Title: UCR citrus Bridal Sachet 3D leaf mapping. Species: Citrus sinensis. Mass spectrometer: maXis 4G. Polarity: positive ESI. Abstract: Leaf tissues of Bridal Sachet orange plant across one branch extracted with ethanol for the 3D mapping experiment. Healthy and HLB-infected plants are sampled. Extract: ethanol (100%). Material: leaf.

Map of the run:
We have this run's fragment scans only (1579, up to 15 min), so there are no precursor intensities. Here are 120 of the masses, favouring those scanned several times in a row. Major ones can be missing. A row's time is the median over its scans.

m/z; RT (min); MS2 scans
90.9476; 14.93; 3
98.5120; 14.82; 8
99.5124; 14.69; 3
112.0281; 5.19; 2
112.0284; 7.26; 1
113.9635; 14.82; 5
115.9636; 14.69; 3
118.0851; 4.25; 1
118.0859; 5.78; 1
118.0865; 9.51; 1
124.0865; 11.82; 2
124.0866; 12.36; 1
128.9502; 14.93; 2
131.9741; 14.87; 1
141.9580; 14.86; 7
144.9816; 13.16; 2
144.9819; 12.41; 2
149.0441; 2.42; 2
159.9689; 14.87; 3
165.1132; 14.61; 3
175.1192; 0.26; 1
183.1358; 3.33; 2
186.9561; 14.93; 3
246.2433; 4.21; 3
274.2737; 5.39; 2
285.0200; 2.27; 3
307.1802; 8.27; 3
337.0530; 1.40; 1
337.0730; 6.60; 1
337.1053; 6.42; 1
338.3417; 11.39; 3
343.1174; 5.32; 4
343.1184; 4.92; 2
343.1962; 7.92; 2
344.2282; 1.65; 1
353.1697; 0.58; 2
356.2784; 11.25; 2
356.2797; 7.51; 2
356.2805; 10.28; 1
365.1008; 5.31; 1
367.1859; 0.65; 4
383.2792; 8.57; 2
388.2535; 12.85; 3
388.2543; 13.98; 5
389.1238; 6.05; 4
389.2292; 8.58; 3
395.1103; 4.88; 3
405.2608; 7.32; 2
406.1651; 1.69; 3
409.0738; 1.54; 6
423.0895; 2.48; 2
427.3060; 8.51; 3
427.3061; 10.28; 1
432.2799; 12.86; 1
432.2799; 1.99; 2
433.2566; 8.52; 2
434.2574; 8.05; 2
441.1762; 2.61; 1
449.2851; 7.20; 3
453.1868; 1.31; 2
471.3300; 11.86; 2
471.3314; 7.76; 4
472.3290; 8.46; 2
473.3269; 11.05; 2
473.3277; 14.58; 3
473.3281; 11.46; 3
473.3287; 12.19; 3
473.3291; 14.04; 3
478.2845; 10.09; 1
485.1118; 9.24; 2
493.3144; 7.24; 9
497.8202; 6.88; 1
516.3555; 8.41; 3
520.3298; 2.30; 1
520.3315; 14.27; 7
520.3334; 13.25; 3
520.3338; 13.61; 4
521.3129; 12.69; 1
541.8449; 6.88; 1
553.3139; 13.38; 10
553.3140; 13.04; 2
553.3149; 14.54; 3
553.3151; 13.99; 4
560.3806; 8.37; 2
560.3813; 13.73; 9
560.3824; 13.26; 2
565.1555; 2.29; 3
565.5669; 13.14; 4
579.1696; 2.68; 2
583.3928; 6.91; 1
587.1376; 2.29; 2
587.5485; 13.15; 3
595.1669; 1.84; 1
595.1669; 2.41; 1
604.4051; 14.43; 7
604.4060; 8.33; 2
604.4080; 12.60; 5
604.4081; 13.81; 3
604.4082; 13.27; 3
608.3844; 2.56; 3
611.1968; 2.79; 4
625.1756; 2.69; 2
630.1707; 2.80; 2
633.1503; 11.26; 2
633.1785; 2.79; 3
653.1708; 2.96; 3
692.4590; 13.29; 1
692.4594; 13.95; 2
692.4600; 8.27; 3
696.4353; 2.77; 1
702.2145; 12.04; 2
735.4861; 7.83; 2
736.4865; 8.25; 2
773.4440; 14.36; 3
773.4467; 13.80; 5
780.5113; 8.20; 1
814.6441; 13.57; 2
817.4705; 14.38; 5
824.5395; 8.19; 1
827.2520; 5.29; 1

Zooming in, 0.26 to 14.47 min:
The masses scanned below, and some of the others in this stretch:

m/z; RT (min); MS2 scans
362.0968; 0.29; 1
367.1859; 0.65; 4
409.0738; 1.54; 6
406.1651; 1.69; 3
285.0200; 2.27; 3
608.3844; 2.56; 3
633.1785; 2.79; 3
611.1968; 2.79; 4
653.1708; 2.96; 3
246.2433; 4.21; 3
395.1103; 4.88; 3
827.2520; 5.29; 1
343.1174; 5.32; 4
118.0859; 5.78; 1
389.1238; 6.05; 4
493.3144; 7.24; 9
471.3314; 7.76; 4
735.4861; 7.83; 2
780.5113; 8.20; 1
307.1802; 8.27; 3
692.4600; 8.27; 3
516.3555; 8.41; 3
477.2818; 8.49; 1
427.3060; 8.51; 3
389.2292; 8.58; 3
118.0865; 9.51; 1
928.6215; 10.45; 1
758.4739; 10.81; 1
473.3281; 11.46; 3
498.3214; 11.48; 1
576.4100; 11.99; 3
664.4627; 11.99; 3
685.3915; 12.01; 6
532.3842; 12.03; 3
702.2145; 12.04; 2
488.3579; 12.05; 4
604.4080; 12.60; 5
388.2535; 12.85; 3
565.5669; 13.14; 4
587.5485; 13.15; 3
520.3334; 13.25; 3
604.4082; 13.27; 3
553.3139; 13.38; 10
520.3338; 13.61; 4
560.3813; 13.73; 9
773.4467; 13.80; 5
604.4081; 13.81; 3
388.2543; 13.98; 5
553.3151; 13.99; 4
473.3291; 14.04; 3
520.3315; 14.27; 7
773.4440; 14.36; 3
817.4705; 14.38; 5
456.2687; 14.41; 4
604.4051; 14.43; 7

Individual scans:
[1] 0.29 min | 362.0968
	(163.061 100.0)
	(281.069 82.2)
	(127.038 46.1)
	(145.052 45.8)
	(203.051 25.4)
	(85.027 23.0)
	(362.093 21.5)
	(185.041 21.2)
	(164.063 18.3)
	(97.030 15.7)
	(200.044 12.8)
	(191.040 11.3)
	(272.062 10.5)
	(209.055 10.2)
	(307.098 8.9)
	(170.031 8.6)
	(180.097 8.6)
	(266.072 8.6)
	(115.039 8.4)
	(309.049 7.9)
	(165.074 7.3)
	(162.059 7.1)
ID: Precursor loses C6H10O5 to 200.044. Small ions: 115.039 C5H7O3+. Formula: undetermined. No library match.

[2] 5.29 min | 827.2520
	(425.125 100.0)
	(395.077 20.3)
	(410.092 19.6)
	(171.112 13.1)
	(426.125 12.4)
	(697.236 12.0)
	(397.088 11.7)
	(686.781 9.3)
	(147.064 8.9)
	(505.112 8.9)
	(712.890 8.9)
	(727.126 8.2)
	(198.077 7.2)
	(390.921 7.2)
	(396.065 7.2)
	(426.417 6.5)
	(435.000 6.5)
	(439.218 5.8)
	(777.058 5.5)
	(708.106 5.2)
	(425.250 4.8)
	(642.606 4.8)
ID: Tentatively Nobiletin, COc1ccc(-c2cc(=O)c3c(OC)c(OC)c(OC)c(OC)c3o2)cc1OC or a related isomer (C21H22O8, [2M+Na]+). Likely class: Flavonoids. Another ion of the same compound would help confirm this.
Assigned peaks:
  147.064 C6H11O4+
  727.126 C35H28NaO16+ (loss of C7H16)

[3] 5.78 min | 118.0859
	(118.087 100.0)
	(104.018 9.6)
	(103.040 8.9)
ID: Ion formula probably C5H12NO2+. A better scan would help confirm this.

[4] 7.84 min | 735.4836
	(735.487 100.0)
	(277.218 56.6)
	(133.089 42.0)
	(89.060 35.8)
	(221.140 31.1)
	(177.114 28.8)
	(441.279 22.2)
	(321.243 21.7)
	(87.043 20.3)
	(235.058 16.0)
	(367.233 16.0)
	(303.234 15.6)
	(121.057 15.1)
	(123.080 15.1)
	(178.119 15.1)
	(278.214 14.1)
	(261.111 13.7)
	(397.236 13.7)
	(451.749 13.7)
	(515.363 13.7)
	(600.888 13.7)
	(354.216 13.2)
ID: Ion formula probably C38H71O13+. A better scan would help confirm this.

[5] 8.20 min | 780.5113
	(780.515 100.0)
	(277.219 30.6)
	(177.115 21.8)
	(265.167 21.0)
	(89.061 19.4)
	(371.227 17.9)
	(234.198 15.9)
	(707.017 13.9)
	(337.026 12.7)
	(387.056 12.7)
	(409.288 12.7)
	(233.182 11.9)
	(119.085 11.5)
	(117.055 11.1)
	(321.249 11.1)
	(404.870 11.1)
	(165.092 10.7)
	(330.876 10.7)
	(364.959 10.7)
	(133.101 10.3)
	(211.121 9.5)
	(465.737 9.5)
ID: Small ions: 89.061 C4H9O2+. Possible markers: 89.061 (polyethylene glycol unit). Formula: undetermined. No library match.

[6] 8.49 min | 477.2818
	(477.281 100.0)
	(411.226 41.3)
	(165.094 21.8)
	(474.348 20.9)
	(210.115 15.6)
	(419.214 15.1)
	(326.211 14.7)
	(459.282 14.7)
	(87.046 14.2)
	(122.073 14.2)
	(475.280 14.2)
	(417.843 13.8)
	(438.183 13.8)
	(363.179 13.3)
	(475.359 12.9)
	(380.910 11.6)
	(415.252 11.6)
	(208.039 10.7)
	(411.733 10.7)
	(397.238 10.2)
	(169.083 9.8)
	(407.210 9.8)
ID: Formula: undetermined. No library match.

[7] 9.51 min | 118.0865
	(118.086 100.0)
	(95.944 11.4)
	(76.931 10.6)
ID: Ion formula probably C5H12NO2+. A better scan would help confirm this.

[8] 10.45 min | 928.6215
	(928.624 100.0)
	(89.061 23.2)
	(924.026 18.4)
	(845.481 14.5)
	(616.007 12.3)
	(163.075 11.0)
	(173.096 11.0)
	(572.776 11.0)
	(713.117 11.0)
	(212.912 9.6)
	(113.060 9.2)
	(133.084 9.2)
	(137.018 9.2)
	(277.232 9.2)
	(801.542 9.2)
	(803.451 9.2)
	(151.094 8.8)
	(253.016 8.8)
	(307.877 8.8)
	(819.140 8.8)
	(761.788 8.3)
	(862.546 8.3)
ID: Small ions: 113.060 C6H9O2+, 89.061 C4H9O2+. Possible markers: 89.061 (polyethylene glycol unit). Formula: undetermined. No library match.

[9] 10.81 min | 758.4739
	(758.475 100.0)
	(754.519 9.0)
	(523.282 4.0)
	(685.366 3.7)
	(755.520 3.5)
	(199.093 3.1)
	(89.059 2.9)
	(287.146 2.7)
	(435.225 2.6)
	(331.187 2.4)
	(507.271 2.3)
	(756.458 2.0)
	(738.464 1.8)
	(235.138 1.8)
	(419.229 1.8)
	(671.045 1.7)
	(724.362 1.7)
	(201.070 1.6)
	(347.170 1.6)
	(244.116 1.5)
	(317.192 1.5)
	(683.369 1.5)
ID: Precursor loses HF to 738.464. Small ions: 89.059 C4H9O2+. Possible markers: 89.059 (polyethylene glycol unit). Formula: undetermined. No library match.

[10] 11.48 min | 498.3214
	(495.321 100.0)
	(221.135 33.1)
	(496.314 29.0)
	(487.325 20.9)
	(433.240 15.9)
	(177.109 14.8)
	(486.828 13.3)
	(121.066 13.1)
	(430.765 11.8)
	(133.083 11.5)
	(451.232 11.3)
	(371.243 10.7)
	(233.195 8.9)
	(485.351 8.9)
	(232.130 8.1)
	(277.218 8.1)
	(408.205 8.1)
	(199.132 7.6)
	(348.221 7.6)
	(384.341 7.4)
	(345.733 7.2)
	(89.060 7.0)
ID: Small ions: 89.060 C4H9O2+. Formula: undetermined. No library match.

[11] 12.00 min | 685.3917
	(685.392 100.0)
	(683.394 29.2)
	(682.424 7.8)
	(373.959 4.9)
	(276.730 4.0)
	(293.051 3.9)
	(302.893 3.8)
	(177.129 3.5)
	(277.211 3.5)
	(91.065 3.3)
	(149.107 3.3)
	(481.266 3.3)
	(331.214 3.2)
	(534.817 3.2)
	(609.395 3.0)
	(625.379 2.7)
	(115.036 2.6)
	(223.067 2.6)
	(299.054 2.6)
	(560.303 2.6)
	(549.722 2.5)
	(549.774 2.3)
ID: Ion formula probably C37H58NaO10+. A better scan would help confirm this.

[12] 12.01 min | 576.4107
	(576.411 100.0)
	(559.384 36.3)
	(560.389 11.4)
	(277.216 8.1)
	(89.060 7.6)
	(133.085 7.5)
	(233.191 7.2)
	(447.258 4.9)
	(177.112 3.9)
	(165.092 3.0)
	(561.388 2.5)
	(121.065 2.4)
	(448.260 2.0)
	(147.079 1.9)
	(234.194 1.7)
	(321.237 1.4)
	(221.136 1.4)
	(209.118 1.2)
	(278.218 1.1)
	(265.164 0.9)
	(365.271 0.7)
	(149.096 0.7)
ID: [M+NH4]+ of C30H54O9, probably Anapoe-X-114, CC(C)(C)CC(C)(C)c1ccc(OCCOCCOCCOCCOCCOCCOCCOCCO)cc1. Likely class: Benzene and substituted derivatives.
Assigned peaks:
  89.060 C4H9O2+
  121.065 C8H9O+
  147.079 C10H11O+
  165.092 C10H13O2+
  277.216 C18H29O2+
  447.258 C22H39O9+ (loss of C8H19N)
  559.384 C30H55O9+ (loss of NH3)
  576.411 precursor
Candidates for C30H54O9 [M+NH4]+, with the chance of each:
  Anapoe-X-114, CC(C)(C)CC(C)(C)c1ccc(OCCOCCOCCOCCOCCOCCOCCOCCO)cc1, p=0.75
  CCCCCCCCc1ccc(OCCOCCOCCOCCOCCOCCOCCOCCO)cc1, p=0.04
  none of these, p=0.21

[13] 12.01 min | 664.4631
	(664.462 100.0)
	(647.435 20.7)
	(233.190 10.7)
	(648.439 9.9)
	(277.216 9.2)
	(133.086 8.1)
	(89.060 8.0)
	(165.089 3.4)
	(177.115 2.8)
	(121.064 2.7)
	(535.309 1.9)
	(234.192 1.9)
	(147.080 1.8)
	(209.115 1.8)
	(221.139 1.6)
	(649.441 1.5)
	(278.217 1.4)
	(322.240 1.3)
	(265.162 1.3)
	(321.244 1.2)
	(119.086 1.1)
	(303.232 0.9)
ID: Tentatively Oxtoxynol-10, CC(C)(C)CC(C)(C)c1ccc(OCCOCCOCCOCCOCCOCCOCCOCCOCCOCCO)cc1 (C34H62O11, [M+NH4]+). Likely class: Benzene and substituted derivatives.
Assigned peaks:
  89.060 C4H9O2+
  119.086 C9H11+
  121.064 C8H9O+
  147.080 C10H11O+
  165.089 C10H13O2+
  209.115 C12H17O3+
  221.139 C10H21O5+
  265.162 C12H25O6+
  277.216 C18H29O2+
  303.232 C20H31O2+
  535.309 C26H47O11+ (loss of C8H19N)
  647.435 C34H63O11+ (loss of NH3)
  664.462 precursor
Candidates for C34H62O11 [M+NH4]+, with the chance of each:
  Oxtoxynol-10, CC(C)(C)CC(C)(C)c1ccc(OCCOCCOCCOCCOCCOCCOCCOCCOCCOCCO)cc1, p=0.60
  CCCCCCCCc1ccc(OCCOCCOCCOCCOCCOCCOCCOCCOCCOCCO)cc1, p=0.10
  CCCCCC(C)(C)c1ccc(OCCOCCOCCOCCOCCOCCOCCOCCOCCOCCO)cc1, p=0.04
  none of these, p=0.26

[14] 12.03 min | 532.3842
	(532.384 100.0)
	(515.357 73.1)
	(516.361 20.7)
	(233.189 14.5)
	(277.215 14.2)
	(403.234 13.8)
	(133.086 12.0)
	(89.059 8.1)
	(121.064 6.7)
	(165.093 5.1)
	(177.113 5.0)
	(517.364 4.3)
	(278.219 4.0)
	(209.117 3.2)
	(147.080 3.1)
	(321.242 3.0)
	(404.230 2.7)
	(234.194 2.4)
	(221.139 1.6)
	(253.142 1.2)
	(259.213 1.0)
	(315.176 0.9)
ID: [M+NH4]+ of C28H50O8, probably CC(C)(C)CC(C)(C)c1ccc(OCCOCCOCCOCCOCCOCCOCCO)cc1. Likely class: Benzene and substituted derivatives.
Assigned peaks:
  121.064 C8H9O+
  147.080 C10H11O+
  209.117 C12H17O3+
  277.215 C18H29O2+
  403.234 C20H35O8+ (loss of C8H19N)
  515.357 C28H51O8+ (loss of NH3)
  532.384 precursor
Candidates for C28H50O8 [M+NH4]+, with the chance of each:
  CC(C)(C)CC(C)(C)c1ccc(OCCOCCOCCOCCOCCOCCOCCO)cc1, p=0.76
  CCCCCC(C)(C)c1ccc(OCCOCCOCCOCCOCCOCCOCCO)cc1, p=0.04
  none of these, p=0.20

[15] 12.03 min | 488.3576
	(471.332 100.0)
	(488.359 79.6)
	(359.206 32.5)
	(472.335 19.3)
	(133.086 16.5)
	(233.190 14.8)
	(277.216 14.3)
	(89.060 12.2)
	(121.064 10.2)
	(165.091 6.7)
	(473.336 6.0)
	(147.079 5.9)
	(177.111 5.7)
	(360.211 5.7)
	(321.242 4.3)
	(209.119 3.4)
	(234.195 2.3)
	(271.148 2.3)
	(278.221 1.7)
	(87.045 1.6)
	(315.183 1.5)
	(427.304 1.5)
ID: [M+NH4]+ of C26H46O7, probably CC(C)(C)CC(C)(C)c1ccc(OCCOCCOCCOCCOCCOCCO)cc1. Likely class: Benzene and substituted derivatives.
Assigned peaks:
  121.064 C8H9O+
  147.079 C10H11O+
  165.091 C10H13O2+
  359.206 C18H31O7+ (loss of C8H19N)
  471.332 C26H47O7+ (loss of NH3)
  488.359 precursor
Candidates for C26H46O7 [M+NH4]+, with the chance of each:
  CC(C)(C)CC(C)(C)c1ccc(OCCOCCOCCOCCOCCOCCO)cc1, p=0.77
  none of these, p=0.23

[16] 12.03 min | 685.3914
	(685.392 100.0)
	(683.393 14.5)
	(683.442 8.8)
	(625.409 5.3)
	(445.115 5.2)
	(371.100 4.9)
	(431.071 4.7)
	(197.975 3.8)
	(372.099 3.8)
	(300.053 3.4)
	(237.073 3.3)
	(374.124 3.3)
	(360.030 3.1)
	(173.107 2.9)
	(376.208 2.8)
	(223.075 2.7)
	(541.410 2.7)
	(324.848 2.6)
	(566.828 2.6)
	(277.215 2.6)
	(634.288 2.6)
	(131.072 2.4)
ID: Ion formula probably C37H58NaO10+. A better scan would help confirm this.

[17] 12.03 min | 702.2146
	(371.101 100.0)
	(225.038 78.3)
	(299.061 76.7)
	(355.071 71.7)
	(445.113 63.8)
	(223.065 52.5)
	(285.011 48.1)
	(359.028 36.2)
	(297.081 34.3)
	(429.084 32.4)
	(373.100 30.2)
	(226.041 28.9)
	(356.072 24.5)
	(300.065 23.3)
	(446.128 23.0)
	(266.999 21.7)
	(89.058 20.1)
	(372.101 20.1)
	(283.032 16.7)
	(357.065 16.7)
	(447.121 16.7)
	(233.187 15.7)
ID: Likely siloxane background ion.

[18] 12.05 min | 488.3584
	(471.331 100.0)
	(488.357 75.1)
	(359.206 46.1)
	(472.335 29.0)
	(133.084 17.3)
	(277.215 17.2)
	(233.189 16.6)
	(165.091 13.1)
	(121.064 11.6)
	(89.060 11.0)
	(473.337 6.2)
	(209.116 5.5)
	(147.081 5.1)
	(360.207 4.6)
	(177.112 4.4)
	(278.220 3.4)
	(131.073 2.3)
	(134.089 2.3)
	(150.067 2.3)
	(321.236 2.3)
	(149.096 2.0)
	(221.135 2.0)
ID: [M+NH4]+ of C26H46O7, probably CC(C)(C)CC(C)(C)c1ccc(OCCOCCOCCOCCOCCOCCO)cc1. Likely class: Benzene and substituted derivatives.
Assigned peaks:
  121.064 C8H9O+
  147.081 C10H11O+
  165.091 C10H13O2+
  209.116 C12H17O3+
  359.206 C18H31O7+ (loss of C8H19N)
  471.331 C26H47O7+ (loss of NH3)
  488.357 precursor
Candidates for C26H46O7 [M+NH4]+, with the chance of each:
  CC(C)(C)CC(C)(C)c1ccc(OCCOCCOCCOCCOCCOCCO)cc1, p=0.76
  none of these, p=0.24

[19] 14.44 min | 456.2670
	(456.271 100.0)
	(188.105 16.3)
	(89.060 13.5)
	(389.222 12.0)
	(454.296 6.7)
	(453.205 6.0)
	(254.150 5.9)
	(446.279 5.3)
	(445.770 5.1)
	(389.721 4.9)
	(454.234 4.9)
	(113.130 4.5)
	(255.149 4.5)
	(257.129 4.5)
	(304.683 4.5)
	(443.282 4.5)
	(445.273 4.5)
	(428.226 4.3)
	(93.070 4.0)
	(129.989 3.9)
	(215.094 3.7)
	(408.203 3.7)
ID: Small ions: 93.070 C7H9+, 89.060 C4H9O2+. Possible markers: 89.060 (polyethylene glycol unit). Formula: undetermined. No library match.

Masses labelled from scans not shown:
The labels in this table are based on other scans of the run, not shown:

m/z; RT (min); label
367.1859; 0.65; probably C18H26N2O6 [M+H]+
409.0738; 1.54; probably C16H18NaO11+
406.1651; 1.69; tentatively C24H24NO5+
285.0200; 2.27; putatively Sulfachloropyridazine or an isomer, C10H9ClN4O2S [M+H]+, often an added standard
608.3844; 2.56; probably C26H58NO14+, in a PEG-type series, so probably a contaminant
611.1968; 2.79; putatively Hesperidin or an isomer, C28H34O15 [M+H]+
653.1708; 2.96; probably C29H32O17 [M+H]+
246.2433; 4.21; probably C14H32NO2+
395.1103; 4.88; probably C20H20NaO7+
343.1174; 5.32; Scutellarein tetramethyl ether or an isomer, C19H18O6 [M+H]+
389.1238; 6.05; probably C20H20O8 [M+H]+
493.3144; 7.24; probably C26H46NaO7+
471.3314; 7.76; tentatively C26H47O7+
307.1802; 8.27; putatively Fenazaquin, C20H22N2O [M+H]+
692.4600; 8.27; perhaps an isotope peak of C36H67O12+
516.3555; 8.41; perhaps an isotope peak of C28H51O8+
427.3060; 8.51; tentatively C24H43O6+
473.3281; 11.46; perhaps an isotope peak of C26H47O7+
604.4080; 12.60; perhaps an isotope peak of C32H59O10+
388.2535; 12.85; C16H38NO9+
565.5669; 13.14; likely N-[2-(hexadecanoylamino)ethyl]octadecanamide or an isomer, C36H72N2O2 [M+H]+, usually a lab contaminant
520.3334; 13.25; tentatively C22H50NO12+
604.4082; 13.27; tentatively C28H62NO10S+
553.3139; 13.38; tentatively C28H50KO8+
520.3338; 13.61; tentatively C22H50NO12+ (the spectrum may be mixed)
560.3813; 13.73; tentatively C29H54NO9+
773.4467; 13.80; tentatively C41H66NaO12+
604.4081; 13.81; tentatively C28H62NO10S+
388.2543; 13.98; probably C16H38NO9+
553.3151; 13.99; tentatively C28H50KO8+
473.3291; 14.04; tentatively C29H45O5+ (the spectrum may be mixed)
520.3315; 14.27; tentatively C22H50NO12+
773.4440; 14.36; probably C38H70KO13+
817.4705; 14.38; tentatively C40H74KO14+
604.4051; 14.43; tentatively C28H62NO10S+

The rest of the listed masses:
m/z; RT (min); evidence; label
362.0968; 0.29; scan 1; unlabelled
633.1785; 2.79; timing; probably [M+Na]+ of the molecule that gives 611.1968 (putatively Hesperidin or an isomer)
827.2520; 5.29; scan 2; tentatively Nobiletin or an isomer, C21H22O8 [2M+Na]+
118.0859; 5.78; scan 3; tentatively C5H12NO2+
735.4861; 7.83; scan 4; tentatively C38H71O13+
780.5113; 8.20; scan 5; unlabelled
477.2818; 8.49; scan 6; unlabelled
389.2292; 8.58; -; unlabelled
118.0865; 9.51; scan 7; tentatively C5H12NO2+
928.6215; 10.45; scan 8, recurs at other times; unlabelled (perhaps background, or a peak's tail)
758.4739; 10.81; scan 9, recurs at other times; unlabelled (perhaps background, or a peak's tail)
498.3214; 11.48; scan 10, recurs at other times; unlabelled (perhaps background, or a peak's tail)
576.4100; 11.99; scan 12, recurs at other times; likely Anapoe-X-114, C30H54O9 [M+NH4]+, usually a lab contaminant (perhaps background, or a peak's tail)
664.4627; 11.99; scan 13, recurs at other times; tentatively Oxtoxynol-10, C34H62O11 [M+NH4]+, usually a lab contaminant (perhaps background, or a peak's tail)
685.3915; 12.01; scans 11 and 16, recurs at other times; tentatively C37H58NaO10+ (perhaps background, or a peak's tail)
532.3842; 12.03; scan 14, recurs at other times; likely CC(C)(C)CC(C)(C)c1ccc(OCCOCCOCCOCCOCCOCCOCCO)cc1, C28H50O8 [M+NH4]+, usually a lab contaminant (perhaps background, or a peak's tail)
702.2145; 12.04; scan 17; probably a siloxane background ion
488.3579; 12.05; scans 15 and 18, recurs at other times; likely CC(C)(C)CC(C)(C)c1ccc(OCCOCCOCCOCCOCCOCCO)cc1, C26H46O7 [M+NH4]+, usually a lab contaminant (perhaps background, or a peak's tail)
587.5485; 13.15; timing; probably [M+Na]+ of the molecule that gives 565.5669 (likely N-[2-(hexadecanoylamino)ethyl]octadecanamide or an isomer), usually a lab contaminant
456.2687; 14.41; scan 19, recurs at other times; unlabelled (perhaps background, or a peak's tail)

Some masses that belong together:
- At 2.79 min, 2 masses probably come from one molecule, putatively Hesperidin or an isomer (C28H34O15): 611.1968 [M+H]+ and 633.1785 [M+Na]+.
- At 13.14 min, 2 masses probably come from one molecule, likely N-[2-(hexadecanoylamino)ethyl]octadecanamide or an isomer (C36H72N2O2), usually a lab contaminant: 565.5669 [M+H]+ and 587.5485 [M+Na]+.